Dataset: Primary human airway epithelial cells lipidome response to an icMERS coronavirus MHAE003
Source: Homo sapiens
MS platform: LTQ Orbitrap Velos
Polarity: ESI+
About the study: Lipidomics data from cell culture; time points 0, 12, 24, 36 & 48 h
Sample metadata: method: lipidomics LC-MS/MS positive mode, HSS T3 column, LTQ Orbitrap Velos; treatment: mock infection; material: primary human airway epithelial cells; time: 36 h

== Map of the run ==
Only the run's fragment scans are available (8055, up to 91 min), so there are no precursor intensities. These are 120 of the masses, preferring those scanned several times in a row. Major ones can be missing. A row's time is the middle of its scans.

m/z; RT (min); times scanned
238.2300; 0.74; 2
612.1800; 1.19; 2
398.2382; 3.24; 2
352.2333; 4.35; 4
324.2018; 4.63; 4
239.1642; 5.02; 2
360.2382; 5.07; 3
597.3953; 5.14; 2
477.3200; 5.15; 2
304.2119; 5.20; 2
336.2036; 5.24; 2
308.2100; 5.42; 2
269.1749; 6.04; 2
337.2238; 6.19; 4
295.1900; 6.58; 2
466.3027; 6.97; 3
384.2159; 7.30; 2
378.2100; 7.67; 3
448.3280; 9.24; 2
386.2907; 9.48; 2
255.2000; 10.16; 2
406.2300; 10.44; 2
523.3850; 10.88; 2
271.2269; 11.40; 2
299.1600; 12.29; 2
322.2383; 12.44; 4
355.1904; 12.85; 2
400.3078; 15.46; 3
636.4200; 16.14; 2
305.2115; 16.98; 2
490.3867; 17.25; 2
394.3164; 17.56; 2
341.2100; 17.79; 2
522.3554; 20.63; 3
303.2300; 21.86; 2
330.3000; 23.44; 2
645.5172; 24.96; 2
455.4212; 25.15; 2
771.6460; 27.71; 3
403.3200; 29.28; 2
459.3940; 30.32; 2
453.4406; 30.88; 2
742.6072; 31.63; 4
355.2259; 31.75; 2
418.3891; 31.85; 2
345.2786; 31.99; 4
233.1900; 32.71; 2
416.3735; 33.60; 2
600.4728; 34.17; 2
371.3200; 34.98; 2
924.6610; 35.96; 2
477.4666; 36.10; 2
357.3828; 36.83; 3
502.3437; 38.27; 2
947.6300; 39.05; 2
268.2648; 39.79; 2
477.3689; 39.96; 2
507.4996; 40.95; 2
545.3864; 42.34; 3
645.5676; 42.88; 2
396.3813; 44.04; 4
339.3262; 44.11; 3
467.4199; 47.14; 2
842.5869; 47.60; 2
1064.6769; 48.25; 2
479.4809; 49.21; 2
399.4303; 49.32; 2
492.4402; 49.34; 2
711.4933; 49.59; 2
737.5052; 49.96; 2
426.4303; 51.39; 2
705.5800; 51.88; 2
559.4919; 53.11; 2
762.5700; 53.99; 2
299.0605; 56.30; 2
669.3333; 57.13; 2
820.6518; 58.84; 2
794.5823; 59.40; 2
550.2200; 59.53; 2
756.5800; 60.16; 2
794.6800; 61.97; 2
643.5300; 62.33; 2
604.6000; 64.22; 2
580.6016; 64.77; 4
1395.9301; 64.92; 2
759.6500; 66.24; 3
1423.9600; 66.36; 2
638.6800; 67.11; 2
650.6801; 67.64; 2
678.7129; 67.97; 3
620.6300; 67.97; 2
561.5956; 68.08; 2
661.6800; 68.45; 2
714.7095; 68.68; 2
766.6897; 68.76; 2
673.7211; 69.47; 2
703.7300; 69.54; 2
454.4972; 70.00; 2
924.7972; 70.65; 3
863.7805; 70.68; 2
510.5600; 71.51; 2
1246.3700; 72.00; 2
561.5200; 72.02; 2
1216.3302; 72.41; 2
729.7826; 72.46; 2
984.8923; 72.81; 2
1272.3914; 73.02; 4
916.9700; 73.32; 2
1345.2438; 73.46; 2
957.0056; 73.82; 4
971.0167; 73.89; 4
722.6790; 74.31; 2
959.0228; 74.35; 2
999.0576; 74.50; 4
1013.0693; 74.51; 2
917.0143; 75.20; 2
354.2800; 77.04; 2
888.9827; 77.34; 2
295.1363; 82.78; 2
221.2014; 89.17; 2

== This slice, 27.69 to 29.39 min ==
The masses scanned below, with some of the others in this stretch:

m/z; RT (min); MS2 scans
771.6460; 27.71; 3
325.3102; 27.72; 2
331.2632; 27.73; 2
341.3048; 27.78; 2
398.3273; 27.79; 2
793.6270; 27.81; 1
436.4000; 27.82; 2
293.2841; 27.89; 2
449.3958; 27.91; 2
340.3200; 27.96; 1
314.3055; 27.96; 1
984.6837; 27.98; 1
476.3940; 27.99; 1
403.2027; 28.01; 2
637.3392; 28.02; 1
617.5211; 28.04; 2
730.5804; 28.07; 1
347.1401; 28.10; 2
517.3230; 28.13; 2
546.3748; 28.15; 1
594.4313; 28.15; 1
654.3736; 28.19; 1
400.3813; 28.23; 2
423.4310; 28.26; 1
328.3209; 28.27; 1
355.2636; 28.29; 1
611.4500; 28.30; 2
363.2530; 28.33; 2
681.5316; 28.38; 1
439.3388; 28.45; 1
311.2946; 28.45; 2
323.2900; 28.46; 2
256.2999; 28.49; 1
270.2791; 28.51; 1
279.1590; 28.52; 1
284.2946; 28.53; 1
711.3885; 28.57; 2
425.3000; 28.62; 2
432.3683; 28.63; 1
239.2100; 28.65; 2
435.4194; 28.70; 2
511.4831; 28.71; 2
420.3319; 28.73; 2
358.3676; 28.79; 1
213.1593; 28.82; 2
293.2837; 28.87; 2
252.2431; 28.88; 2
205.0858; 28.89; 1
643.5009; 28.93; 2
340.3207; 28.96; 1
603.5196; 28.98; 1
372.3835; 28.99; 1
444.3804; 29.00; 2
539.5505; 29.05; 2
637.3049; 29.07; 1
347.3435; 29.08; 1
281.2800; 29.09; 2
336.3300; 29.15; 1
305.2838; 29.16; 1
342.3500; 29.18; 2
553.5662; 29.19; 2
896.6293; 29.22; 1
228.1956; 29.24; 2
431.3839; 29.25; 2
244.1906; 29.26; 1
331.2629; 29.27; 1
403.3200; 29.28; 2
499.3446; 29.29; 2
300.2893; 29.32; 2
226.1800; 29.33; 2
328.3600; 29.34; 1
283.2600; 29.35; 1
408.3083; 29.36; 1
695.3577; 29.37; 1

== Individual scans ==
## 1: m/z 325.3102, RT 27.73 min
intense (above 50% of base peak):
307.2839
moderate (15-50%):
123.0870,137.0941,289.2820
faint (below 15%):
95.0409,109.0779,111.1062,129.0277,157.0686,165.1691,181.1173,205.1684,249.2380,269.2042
Composition C21H41O2+; not identified further. This scan alone may not settle the call. Some main peaks are unassigned, so the spectrum may be mixed.

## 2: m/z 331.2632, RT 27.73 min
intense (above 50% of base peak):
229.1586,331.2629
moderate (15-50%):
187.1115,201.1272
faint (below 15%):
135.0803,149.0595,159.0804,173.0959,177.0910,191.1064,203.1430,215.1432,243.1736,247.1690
Composition C22H35O2+; not identified further.
Peaks:
- m/z 331.2629 precursor
- m/z 247.1690 C16H23O2+ (C6H12 lost)
- m/z 229.1586 C16H21O+
- m/z 201.1272 C14H17O+
- m/z 187.1115 C13H15O+
- m/z 177.0910 C11H13O2+
- m/z 159.0804 C11H11O+

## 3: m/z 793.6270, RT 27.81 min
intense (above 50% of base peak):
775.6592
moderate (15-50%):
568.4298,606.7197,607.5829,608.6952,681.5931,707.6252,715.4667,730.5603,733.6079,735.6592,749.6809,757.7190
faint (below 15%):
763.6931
Losses from the precursor: C2H4O2 to 733.6079, C3H2O3 to 707.6252.

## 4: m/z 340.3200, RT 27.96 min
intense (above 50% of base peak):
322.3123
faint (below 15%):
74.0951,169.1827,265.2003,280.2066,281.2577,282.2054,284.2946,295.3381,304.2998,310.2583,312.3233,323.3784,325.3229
Composition C21H42NO2+; not identified further.
Peaks:
- m/z 322.3123 C21H40NO+ (H2O lost)
- m/z 284.2946 C18H38NO+ (C3H4O lost)

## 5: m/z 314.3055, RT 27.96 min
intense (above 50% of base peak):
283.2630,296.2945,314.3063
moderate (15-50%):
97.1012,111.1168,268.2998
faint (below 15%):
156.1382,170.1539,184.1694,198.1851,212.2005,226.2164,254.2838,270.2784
Ion C19H40NO2+, likely [M+H]+ of C19H39NO2; structure open.
Peaks:
- m/z 314.3063 precursor
- m/z 296.2945 C19H38NO+ (H2O lost)
- m/z 283.2630 C18H35O2+ (CH5N lost)
- m/z 270.2784 C17H36NO+ (C2H4O lost)
- m/z 268.2998 C18H38N+ (CH2O2 lost)
- m/z 254.2838 C17H36N+ (C2H4O2 lost)
- m/z 226.2164 C14H28NO+ (C5H12O lost)
- m/z 212.2005 C13H26NO+
- m/z 198.1851 C12H24NO+
- m/z 184.1694 C11H22NO+
- m/z 170.1539 C10H20NO+
- m/z 156.1382 C9H18NO+
- m/z 111.1168 C8H15+
- m/z 97.1012 C7H13+

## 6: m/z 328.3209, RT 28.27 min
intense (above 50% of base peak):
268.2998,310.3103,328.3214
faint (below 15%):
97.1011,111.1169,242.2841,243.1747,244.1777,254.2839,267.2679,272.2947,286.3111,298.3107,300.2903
Ion C20H42NO2+, likely [M+H]+ of C20H41NO2; structure open.
Peaks:
- m/z 328.3214 precursor
- m/z 310.3103 C20H40NO+ (H2O lost)
- m/z 298.3107 C19H40NO+ (CH2O lost)
- m/z 272.2947 C17H38NO+ (C3H4O lost)
- m/z 268.2998 C18H38N+ (C2H4O2 lost)
- m/z 267.2679 C18H35O+ (C2H7NO lost)
- m/z 242.2841 C16H36N+ (C4H6O2 lost)
Chance of each structure for C20H41NO2 [M+H]+:
- N-[(2S,3R)-3-hydroxyoctadecan-2-yl]acetamide, CCCCCCCCCCCCCCCC(O)C(C)NC(C)=O (10%)
- N-(18-hydroxyoctadecyl)acetamide, CC(=O)NCCCCCCCCCCCCCCCCCCO (7%)
- NAE 18:0, CCCCCCCCCCCCCCCCCC(=O)NCCO (4%)
- something else (79%)

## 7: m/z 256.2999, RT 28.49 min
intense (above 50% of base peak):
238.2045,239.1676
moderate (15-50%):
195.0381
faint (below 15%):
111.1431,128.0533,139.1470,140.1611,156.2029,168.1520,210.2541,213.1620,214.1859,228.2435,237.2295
Tentative composition C17H38N+. This scan alone may not settle the call. Some main peaks are unassigned, so the spectrum may be mixed.

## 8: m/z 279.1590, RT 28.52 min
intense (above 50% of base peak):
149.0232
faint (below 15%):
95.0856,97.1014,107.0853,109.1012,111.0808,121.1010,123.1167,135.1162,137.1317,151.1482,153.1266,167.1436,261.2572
Level 3: C16H22O4 | [M+H]+ | Dibutyl phthalate or isomer | CCCCOC(=O)c1ccccc1C(=O)OCCCC. Belongs to Benzene and substituted derivatives.
Peaks:
- m/z 153.1266 C10H17O+
- m/z 149.0232 C8H5O3+
- m/z 137.1317 C10H17+
- m/z 135.1162 C10H15+
- m/z 123.1167 C9H15+
- m/z 121.1010 C9H13+
- m/z 109.1012 C8H13+
- m/z 95.0856 C7H11+

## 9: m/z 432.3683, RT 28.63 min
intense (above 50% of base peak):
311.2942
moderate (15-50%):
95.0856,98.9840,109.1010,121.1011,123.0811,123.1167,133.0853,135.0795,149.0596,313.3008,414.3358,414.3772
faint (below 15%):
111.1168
Tentative composition C24H50NO5+. This scan alone may not settle the call.
Peaks:
- m/z 311.2942 C20H39O2+
- m/z 149.0596 C9H9O2+
- m/z 135.0795 C9H11O+
- m/z 123.1167 C9H15+
- m/z 123.0811 C8H11O+
- m/z 121.1011 C9H13+
- m/z 111.1168 C8H15+
- m/z 109.1010 C8H13+
- m/z 95.0856 C7H11+

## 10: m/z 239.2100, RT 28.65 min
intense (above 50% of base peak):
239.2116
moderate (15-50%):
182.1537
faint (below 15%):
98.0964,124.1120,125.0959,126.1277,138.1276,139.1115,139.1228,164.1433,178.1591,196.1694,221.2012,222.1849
Composition C14H27N2O+; not identified further.
Peaks:
- m/z 239.2116 precursor
- m/z 222.1849 C14H24NO+ (NH3 lost)
- m/z 221.2012 C14H25N2+ (H2O lost)
- m/z 196.1694 C12H22NO+ (C2H5N lost)
- m/z 182.1537 C11H20NO+ (C3H7N lost)
- m/z 178.1591 C12H20N+ (C2H7NO lost)
- m/z 164.1433 C11H18N+ (C3H9NO lost)
- m/z 139.1228 C8H15N2+
- m/z 139.1115 C9H15O+
- m/z 138.1276 C9H16N+
- m/z 126.1277 C8H16N+
- m/z 125.0959 C8H13O+
- m/z 124.1120 C8H14N+
- m/z 98.0964 C6H12N+

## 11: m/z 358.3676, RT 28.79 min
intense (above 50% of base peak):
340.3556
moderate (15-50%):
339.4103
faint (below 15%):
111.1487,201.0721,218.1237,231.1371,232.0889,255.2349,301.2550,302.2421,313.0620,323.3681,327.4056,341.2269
Composition C22H48NO2+; not identified further.
Peaks:
- m/z 340.3556 C22H46NO+ (H2O lost)

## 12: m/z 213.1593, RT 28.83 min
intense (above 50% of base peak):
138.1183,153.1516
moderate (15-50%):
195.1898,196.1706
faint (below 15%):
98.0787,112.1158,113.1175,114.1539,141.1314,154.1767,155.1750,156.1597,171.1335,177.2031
Composition C11H21N2O2+; not identified further. This scan alone may not settle the call. Some main peaks are unassigned, so the spectrum may be mixed.

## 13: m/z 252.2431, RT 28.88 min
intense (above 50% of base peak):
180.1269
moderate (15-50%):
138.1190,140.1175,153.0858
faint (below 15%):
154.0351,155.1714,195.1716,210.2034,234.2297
Composition C15H30N3+; not identified further. This scan alone may not settle the call. Some main peaks are unassigned, so the spectrum may be mixed.

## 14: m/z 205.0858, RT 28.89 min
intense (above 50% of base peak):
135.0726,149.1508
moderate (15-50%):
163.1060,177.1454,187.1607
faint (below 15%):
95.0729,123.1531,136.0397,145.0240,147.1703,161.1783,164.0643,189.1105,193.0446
Tentative composition C12H13O3+. This scan alone may not settle the call. Some main peaks are unassigned, so the spectrum may be mixed.

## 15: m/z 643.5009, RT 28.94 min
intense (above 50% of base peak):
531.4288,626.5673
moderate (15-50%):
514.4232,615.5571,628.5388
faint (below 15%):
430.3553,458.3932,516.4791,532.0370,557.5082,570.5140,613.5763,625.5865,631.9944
Reads as inorganic or metal-containing ion. This scan alone may not settle the call.

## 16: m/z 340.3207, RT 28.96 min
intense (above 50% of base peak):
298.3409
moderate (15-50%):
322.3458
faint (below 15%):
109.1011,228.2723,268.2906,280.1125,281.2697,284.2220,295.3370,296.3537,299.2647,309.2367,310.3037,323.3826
Tentative composition C21H42NO2+. This scan alone may not settle the call. Some main peaks are unassigned, so the spectrum may be mixed.

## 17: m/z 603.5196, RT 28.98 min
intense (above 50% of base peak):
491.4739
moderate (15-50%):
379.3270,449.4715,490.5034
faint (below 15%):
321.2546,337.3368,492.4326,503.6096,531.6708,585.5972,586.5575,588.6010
Reads as inorganic or metal-containing ion. This scan alone may not settle the call.

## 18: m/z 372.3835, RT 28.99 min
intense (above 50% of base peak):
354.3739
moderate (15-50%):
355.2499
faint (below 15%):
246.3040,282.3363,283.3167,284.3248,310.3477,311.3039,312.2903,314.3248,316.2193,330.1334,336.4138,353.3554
Tentative composition C23H50NO2+.
Peaks:
- m/z 354.3739 C23H48NO+ (H2O lost)
- m/z 310.3477 C21H44N+ (C2H6O2 lost)

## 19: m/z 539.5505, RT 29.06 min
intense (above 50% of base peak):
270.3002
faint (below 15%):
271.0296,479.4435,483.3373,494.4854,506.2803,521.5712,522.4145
Tentative composition C34H71N2O2+. This scan alone may not settle the call. Some main peaks are unassigned, so the spectrum may be mixed.

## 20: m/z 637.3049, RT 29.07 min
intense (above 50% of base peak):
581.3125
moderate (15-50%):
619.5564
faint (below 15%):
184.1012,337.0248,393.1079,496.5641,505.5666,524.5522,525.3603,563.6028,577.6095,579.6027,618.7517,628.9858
Tentatively CC(C)(C)c1ccc(OP2(=O)OCC3(CO2)COP(=O)(Oc2ccc(C(C)(C)C)cc2C(C)(C)C)OC3)c(C(C)(C)C)c1 (C33H50O8P2, [M+H]+). This scan alone may not settle the call.
Peaks:
- m/z 581.3125 C31H51O6P2+ (C2O2 lost)
- m/z 525.3603 C33H49O5+
Chance of each structure for C33H50O8P2 [M+H]+:
- CC(C)(C)c1ccc(OP2(=O)OCC3(CO2)COP(=O)(Oc2ccc(C(C)(C)C)cc2C(C)(C)C)OC3)c(C(C)(C)C)c1 (60%)
- something else (40%)

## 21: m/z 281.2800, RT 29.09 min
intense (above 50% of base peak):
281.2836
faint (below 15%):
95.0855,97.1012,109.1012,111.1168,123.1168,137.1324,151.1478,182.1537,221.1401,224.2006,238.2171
No confident match or formula.

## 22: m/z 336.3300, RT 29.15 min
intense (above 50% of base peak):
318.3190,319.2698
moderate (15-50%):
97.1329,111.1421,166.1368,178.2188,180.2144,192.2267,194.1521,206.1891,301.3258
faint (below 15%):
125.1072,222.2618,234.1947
Losses from the precursor: H2O to 318.3190. Fragments with one fitting formula: 125.1072 C7H13N2+.

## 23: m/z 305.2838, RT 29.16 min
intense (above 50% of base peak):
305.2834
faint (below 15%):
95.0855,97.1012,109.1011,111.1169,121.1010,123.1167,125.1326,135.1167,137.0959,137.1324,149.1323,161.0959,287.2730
Composition C21H37O+; not identified further.
Peaks:
- m/z 305.2834 precursor
- m/z 287.2730 C21H35+ (H2O lost)
- m/z 149.1323 C11H17+
- m/z 137.1324 C10H17+
- m/z 137.0959 C9H13O+
- m/z 135.1167 C10H15+
- m/z 125.1326 C9H17+
- m/z 123.1167 C9H15+
- m/z 121.1010 C9H13+
- m/z 111.1169 C8H15+
- m/z 109.1011 C8H13+
- m/z 97.1012 C7H13+
- m/z 95.0855 C7H11+

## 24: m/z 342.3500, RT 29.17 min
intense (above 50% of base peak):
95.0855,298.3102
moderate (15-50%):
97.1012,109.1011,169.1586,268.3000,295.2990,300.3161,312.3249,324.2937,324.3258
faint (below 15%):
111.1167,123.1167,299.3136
Fragments with one fitting formula: 123.1167 C9H15+, 111.1167 C8H15+, 109.1011 C8H13+, 97.1012 C7H13+, 95.0855 C7H11+.

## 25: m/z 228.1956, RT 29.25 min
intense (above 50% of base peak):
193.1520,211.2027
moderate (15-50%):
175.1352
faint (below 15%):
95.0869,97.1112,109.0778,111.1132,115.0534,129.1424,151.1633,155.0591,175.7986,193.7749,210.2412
Tentative composition C13H26NO2+. Some main peaks are unassigned, so the spectrum may be mixed.

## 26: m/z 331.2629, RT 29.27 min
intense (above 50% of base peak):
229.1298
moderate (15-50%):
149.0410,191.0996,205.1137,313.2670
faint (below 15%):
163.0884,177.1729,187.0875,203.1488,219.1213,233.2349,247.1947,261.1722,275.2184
Composition C22H35O2+; not identified further. This scan alone may not settle the call. Some main peaks are unassigned, so the spectrum may be mixed.

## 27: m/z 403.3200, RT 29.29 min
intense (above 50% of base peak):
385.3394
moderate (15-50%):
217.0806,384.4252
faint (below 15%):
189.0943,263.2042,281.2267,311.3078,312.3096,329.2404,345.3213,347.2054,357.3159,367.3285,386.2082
Tentative composition C26H43O3+. This scan alone may not settle the call. Some main peaks are unassigned, so the spectrum may be mixed.

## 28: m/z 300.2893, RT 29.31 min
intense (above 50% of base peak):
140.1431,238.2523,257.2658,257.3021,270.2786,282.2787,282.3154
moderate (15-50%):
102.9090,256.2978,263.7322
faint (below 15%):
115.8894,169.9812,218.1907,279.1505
Tentative composition C18H38NO2+.

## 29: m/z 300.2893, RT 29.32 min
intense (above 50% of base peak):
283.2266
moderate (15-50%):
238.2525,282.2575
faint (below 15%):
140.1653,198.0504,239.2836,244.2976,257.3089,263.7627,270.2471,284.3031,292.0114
Composition C18H38NO2+; not identified further. Some main peaks are unassigned, so the spectrum may be mixed.

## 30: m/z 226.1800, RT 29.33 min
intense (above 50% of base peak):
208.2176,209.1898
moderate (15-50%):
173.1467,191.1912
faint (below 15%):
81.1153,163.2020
Composition C13H24NO2+; not identified further. This scan alone may not settle the call. Some main peaks are unassigned, so the spectrum may be mixed.

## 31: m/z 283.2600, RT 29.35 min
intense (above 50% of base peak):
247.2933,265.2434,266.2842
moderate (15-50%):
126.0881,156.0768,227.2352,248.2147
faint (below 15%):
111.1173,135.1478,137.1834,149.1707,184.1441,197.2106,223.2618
No annotation.

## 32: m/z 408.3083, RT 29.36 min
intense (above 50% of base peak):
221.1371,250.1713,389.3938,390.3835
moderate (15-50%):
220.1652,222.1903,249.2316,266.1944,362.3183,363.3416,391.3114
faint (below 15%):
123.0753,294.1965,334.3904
Tentative composition C24H42NO4+. This scan alone may not settle the call. Some main peaks are unassigned, so the spectrum may be mixed.

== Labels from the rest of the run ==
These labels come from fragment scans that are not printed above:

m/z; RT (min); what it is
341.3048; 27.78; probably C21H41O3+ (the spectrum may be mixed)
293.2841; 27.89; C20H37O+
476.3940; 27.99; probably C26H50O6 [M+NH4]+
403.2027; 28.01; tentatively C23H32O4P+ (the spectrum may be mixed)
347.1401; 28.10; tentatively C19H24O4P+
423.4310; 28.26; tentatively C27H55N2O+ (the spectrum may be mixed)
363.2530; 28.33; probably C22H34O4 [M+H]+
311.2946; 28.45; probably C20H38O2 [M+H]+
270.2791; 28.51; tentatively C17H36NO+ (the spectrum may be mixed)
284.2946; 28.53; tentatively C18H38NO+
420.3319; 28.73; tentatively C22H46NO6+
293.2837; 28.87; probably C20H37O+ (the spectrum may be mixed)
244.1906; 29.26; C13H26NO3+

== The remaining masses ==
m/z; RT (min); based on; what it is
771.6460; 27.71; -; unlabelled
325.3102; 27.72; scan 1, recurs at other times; probably C21H41O2+ (the spectrum may be mixed) (perhaps background, or a peak's tail)
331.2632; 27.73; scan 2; C22H35O2+
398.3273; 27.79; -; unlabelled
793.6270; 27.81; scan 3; unlabelled
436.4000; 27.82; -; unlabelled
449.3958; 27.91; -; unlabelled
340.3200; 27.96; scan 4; C21H42NO2+
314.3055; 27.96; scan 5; probably C19H39NO2 [M+H]+
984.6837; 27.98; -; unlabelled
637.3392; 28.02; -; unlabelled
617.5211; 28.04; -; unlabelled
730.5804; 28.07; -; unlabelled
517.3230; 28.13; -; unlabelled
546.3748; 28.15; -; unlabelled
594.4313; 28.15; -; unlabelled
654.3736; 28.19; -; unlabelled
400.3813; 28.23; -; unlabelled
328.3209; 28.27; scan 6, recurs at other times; probably C20H41NO2 [M+H]+ (perhaps background, or a peak's tail)
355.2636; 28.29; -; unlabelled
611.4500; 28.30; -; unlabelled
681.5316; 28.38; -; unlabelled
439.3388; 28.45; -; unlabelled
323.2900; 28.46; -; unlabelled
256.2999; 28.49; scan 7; tentatively C17H38N+ (the spectrum may be mixed)
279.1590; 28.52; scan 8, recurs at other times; tentatively Dibutyl phthalate or an isomer, C16H22O4 [M+H]+, usually a lab contaminant (perhaps background, or a peak's tail)
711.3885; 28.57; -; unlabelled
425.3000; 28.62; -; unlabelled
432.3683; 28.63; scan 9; tentatively C24H50NO5+
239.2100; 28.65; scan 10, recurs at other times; C14H27N2O+ (perhaps background, or a peak's tail)
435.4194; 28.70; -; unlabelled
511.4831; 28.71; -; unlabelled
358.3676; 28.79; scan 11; C22H48NO2+
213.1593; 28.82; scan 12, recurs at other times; probably C11H21N2O2+ (the spectrum may be mixed) (perhaps background, or a peak's tail)
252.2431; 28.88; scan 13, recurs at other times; probably C15H30N3+ (the spectrum may be mixed) (perhaps background, or a peak's tail)
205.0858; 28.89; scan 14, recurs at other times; tentatively C12H13O3+ (the spectrum may be mixed) (perhaps background, or a peak's tail)
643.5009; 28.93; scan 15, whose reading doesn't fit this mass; unlabelled
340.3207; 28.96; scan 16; tentatively C21H42NO2+ (the spectrum may be mixed)
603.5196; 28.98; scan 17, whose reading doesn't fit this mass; unlabelled
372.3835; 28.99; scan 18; tentatively C23H50NO2+
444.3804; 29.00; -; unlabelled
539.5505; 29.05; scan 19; tentatively C34H71N2O2+ (the spectrum may be mixed)
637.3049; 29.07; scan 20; tentatively CC(C)(C)c1ccc(OP2(=O)OCC3(CO2)COP(=O)(Oc2ccc(C(C)(C)C)cc2C(C)(C)C)OC3)c(C(C)(C)C)c1, C33H50O8P2 [M+H]+, usually a lab contaminant
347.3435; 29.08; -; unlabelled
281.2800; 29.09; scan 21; unlabelled
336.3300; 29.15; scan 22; unlabelled
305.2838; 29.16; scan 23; C21H37O+
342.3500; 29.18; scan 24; unlabelled
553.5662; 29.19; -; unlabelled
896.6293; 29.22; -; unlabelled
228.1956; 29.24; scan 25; tentatively C13H26NO2+ (the spectrum may be mixed)
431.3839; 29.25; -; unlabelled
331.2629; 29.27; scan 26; probably C22H35O2+ (the spectrum may be mixed)
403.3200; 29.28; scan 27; tentatively C26H43O3+ (the spectrum may be mixed)
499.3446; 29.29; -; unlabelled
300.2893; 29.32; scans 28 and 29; tentatively C18H38NO2+
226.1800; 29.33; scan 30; probably C13H24NO2+ (the spectrum may be mixed)
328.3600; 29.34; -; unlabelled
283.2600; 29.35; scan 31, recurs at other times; unlabelled (perhaps background, or a peak's tail)
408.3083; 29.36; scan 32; tentatively C24H42NO4+ (the spectrum may be mixed)
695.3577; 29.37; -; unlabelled